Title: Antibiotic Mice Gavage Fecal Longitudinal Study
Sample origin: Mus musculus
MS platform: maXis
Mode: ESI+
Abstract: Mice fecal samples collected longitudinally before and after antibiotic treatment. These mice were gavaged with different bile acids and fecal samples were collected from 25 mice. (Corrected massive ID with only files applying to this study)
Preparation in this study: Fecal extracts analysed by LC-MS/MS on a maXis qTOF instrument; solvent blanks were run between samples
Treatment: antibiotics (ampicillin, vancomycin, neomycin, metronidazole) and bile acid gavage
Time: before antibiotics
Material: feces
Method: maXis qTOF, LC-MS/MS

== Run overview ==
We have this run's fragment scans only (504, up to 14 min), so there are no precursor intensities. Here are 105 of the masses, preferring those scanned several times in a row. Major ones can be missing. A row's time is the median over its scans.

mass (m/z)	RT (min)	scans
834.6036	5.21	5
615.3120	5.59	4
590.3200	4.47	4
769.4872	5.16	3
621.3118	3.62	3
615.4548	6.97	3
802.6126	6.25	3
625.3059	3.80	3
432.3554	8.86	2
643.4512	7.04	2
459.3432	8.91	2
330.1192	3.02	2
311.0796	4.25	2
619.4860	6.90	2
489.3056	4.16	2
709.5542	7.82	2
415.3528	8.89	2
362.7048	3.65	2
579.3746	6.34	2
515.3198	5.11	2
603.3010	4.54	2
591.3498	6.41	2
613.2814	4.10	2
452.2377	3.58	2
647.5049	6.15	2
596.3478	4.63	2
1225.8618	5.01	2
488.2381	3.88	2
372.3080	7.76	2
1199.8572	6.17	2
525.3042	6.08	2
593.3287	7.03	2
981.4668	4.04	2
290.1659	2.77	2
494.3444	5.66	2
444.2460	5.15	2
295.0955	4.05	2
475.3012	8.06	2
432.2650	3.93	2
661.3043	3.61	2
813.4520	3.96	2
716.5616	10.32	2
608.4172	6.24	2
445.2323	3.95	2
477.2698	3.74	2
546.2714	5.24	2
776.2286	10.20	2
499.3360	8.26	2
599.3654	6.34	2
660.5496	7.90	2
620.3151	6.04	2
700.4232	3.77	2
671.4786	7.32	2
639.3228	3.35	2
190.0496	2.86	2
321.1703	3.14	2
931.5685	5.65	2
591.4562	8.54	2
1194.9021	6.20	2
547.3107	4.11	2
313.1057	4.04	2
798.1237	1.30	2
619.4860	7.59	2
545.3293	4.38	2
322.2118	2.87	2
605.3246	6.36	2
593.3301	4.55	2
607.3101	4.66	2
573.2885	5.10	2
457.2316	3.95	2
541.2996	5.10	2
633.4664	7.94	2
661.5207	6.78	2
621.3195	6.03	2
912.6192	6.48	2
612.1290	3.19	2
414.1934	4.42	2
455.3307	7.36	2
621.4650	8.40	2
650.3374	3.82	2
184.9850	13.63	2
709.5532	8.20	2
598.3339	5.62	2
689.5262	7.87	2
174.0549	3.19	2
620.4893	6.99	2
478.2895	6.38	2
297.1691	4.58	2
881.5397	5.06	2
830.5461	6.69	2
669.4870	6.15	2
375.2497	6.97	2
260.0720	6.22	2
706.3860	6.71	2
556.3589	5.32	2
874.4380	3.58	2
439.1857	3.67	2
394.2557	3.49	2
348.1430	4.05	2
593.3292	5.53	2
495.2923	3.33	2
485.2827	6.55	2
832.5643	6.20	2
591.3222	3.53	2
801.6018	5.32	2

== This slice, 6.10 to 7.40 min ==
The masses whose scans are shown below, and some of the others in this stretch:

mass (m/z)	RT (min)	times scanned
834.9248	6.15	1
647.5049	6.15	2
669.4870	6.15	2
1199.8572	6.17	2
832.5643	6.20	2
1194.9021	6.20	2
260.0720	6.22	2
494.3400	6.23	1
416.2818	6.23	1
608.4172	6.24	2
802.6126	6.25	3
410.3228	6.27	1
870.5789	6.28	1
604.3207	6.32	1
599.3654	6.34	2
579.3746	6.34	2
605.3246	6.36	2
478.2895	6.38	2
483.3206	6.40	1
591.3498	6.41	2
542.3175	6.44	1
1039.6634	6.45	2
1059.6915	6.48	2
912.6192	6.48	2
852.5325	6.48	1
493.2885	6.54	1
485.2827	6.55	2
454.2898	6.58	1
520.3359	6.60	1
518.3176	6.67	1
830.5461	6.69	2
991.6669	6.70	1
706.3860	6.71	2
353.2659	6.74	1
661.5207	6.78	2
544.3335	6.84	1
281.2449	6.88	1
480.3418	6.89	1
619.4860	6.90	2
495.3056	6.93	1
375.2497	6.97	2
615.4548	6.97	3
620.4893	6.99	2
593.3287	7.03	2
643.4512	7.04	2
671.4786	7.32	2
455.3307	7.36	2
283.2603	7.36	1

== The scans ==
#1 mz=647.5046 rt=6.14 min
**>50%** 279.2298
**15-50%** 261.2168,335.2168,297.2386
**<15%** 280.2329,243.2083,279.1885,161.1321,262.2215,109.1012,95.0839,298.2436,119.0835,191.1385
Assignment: Best ion formula, uncertain: C36H71O9+. This scan alone may not settle the call.
Possible structures for C36H70O9 [M+H]+ (probability):
  O=C(O)CCCCCCCC(O)C(O)CCCCCCCCOC(=O)CCCCCCCC(O)C(O)CCCCCCCCO: 0.11
  something else: 0.89
Peaks:
  109.1012: C8H13+
  161.1321: C12H17+
  279.2298: C18H31O2+

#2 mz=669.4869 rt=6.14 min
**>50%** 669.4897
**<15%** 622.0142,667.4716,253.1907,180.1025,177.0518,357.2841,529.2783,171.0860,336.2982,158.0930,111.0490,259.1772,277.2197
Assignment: Best ion formula, uncertain: C36H70NaO9+. Another ion of the same compound would help confirm this.

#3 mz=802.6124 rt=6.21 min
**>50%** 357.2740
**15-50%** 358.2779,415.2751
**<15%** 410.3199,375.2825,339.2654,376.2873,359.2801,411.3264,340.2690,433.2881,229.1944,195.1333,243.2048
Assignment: Best ion formula, uncertain: C48H84NO8+. Another ion of the same compound would help confirm this. Some main peaks are unassigned, so the spectrum may be mixed.

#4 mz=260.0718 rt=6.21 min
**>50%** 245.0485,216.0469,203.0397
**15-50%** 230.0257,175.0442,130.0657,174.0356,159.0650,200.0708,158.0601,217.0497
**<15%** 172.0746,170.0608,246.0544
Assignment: Ion C14H14NO2S+, likely [M+H]+ of C14H13NO2S; structure open.
Peaks:
  130.0657: C9H8N+
  158.0601: C10H8NO+
  170.0608: C11H8NO+
  172.0746: C11H10NO+
  175.0442: C10H9NS+•
  200.0708: C12H10NO2+
  203.0397: C11H9NOS+•
  216.0469: C12H10NOS+
  230.0257: C12H8NO2S+

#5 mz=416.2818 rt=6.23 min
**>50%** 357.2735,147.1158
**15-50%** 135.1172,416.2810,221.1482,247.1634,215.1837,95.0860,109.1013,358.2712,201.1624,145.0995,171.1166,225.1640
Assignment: Low-mass fragments fit 171.1166 C13H15+, 135.1172 C10H15+, 109.1013 C8H13+, 95.0860 C7H11+. No formula scored well. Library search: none.

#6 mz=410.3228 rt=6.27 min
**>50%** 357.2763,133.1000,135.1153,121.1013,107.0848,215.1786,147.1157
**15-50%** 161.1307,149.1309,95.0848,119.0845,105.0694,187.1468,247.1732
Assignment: Composition C24H44NO4+; not identified further.

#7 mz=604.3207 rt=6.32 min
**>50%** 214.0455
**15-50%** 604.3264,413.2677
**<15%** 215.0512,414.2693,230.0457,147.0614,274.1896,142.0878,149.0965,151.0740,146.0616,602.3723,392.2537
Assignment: Best ion formula, uncertain: C34H47NNaO7+.
Possible structures for C34H47NO7 [M+Na]+ (probability):
  CC(CCC(=O)O)C1CCC2C3C(O)CC4CC(OC(=O)CC5C(=O)Nc6ccccc65)CCC4(C)C3CC(O)C12C (in silico): 0.23
  something else: 0.77
Peaks:
  230.0457: C12H8NO4+
  604.3264: C34H47NNaO7+ precursor

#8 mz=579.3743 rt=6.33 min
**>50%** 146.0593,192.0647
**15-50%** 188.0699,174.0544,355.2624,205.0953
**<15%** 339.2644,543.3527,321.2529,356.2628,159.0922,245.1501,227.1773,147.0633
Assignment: No formula scored well. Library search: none.

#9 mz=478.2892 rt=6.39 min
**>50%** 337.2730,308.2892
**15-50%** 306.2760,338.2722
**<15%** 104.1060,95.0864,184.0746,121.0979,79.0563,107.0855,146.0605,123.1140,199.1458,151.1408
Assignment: Composition C23H45NO7P+; not identified further. This scan alone may not settle the call.
Peaks:
  95.0864: C7H11+
  104.1060: C5H14NO+
  107.0855: C8H11+
  146.0605: C9H8NO+
  184.0746: C12H10NO+
  337.2730: C21H37O3+

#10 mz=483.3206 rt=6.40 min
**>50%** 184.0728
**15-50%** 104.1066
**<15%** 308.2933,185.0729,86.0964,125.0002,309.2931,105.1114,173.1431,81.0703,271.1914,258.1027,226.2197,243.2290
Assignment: Low-mass fragments fit 104.1066 C5H14NO+, 86.0964 C5H12N+. No formula scored well. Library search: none.

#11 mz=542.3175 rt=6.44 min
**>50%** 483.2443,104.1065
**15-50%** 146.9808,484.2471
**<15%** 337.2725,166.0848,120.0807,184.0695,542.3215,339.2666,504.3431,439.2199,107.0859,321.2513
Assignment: Composition C26H50NNaO7P+; not identified further.

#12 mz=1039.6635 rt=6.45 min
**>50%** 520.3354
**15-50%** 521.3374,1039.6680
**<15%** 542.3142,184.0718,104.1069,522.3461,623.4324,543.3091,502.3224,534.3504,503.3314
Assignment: Best ion formula, uncertain: C52H101N2O14P2+. Another ion of the same compound would help confirm this. Some main peaks are unassigned, so the spectrum may be mixed.

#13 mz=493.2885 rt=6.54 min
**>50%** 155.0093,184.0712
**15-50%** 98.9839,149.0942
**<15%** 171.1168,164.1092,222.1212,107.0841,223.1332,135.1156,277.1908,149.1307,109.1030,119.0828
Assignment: Low-mass fragments fit 171.1168 C13H15+. No formula scored well. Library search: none.

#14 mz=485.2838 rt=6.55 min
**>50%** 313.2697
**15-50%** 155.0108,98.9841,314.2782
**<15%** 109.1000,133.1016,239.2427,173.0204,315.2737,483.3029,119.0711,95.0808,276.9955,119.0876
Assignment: Composition C22H46O9P+; not identified further. This scan alone may not settle the call.

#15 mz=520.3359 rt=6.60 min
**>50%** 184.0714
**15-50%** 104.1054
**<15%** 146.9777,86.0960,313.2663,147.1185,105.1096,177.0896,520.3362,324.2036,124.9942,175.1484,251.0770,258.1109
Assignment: Composition C26H51NO7P+; not identified further. This scan alone may not settle the call.

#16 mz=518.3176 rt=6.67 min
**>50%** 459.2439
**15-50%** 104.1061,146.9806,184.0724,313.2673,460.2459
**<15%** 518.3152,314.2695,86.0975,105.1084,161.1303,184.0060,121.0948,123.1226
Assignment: Best ion formula, uncertain: C24H50NNaO7P+. This scan alone may not settle the call.

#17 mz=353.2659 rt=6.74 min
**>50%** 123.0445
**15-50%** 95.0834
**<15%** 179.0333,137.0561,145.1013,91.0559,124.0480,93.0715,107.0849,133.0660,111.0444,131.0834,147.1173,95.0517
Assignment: Low-mass fragments fit 147.1173 C11H15+, 145.1013 C11H13+, 123.0445 C7H7O2+, 111.0444 C6H7O2+, 107.0849 C8H11+. No formula scored well. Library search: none.

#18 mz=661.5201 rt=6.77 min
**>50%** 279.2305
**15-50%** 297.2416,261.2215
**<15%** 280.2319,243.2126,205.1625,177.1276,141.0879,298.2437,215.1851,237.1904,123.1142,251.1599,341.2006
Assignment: No formula scored well. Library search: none.

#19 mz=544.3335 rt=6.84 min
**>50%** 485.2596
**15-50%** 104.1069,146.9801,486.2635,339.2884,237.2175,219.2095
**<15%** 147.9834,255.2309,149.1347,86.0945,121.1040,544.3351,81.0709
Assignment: Best ion formula, uncertain: C26H52NNaO7P+.

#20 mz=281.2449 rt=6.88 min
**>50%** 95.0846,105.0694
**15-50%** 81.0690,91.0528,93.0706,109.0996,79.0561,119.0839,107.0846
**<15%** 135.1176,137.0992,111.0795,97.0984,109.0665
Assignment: Low-mass fragments fit 107.0846 C8H11+, 95.0846 C7H11+, 81.0690 C6H9+. No formula scored well. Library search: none.

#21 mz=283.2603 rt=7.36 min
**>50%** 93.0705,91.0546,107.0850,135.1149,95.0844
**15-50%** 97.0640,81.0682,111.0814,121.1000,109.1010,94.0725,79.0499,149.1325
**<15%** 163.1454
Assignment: Ion C18H35O2+, likely [M+H]+ of C18H34O2; structure open.
Peaks:
  91.0546: C7H7+
  93.0705: C7H9+
  95.0844: C7H11+
  97.0640: C6H9O+
  107.0850: C8H11+
  109.1010: C8H13+
  121.1000: C9H13+
  149.1325: C11H17+

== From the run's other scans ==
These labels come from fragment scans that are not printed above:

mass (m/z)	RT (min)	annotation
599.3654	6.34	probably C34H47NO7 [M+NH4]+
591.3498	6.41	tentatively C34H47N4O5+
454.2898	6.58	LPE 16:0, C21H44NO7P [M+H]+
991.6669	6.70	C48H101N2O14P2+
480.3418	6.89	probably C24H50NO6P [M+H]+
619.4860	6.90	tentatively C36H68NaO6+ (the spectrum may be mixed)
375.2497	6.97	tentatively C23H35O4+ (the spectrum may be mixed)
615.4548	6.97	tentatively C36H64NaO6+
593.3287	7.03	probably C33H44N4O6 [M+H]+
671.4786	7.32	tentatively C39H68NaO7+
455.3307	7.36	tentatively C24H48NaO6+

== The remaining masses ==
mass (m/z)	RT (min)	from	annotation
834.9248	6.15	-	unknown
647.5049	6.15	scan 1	tentatively C36H71O9+
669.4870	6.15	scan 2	tentatively C36H70NaO9+
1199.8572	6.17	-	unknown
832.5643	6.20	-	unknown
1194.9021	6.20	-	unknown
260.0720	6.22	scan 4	probably C14H13NO2S [M+H]+
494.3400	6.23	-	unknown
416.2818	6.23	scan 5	unknown
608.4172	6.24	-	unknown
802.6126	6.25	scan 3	tentatively C48H84NO8+ (the spectrum may be mixed)
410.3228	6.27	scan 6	probably C24H44NO4+
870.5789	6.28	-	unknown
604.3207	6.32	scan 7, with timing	probably [M+Na]+ of the molecule that gives 599.3654 (C34H47NO7)
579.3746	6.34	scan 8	unknown
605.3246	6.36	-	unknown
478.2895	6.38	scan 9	probably C23H45NO7P+
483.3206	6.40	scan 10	unknown
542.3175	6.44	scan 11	probably C26H50NNaO7P+
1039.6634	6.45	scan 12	tentatively C52H101N2O14P2+ (the spectrum may be mixed)
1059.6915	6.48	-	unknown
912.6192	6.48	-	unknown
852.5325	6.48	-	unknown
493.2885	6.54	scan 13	unknown
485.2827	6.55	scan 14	probably C22H46O9P+
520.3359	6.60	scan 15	probably C26H51NO7P+
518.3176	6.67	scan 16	tentatively C24H50NNaO7P+
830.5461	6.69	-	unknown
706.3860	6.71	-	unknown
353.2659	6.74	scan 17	unknown
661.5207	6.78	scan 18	unknown
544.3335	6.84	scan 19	tentatively C26H52NNaO7P+
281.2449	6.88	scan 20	unknown
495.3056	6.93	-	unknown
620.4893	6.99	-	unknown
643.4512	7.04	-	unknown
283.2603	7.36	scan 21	probably C18H34O2 [M+H]+

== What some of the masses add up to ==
- At 6.34 min, 2 masses probably come from one molecule, C34H47NO7: 599.3654 [M+NH4]+ and 604.3207 [M+Na]+.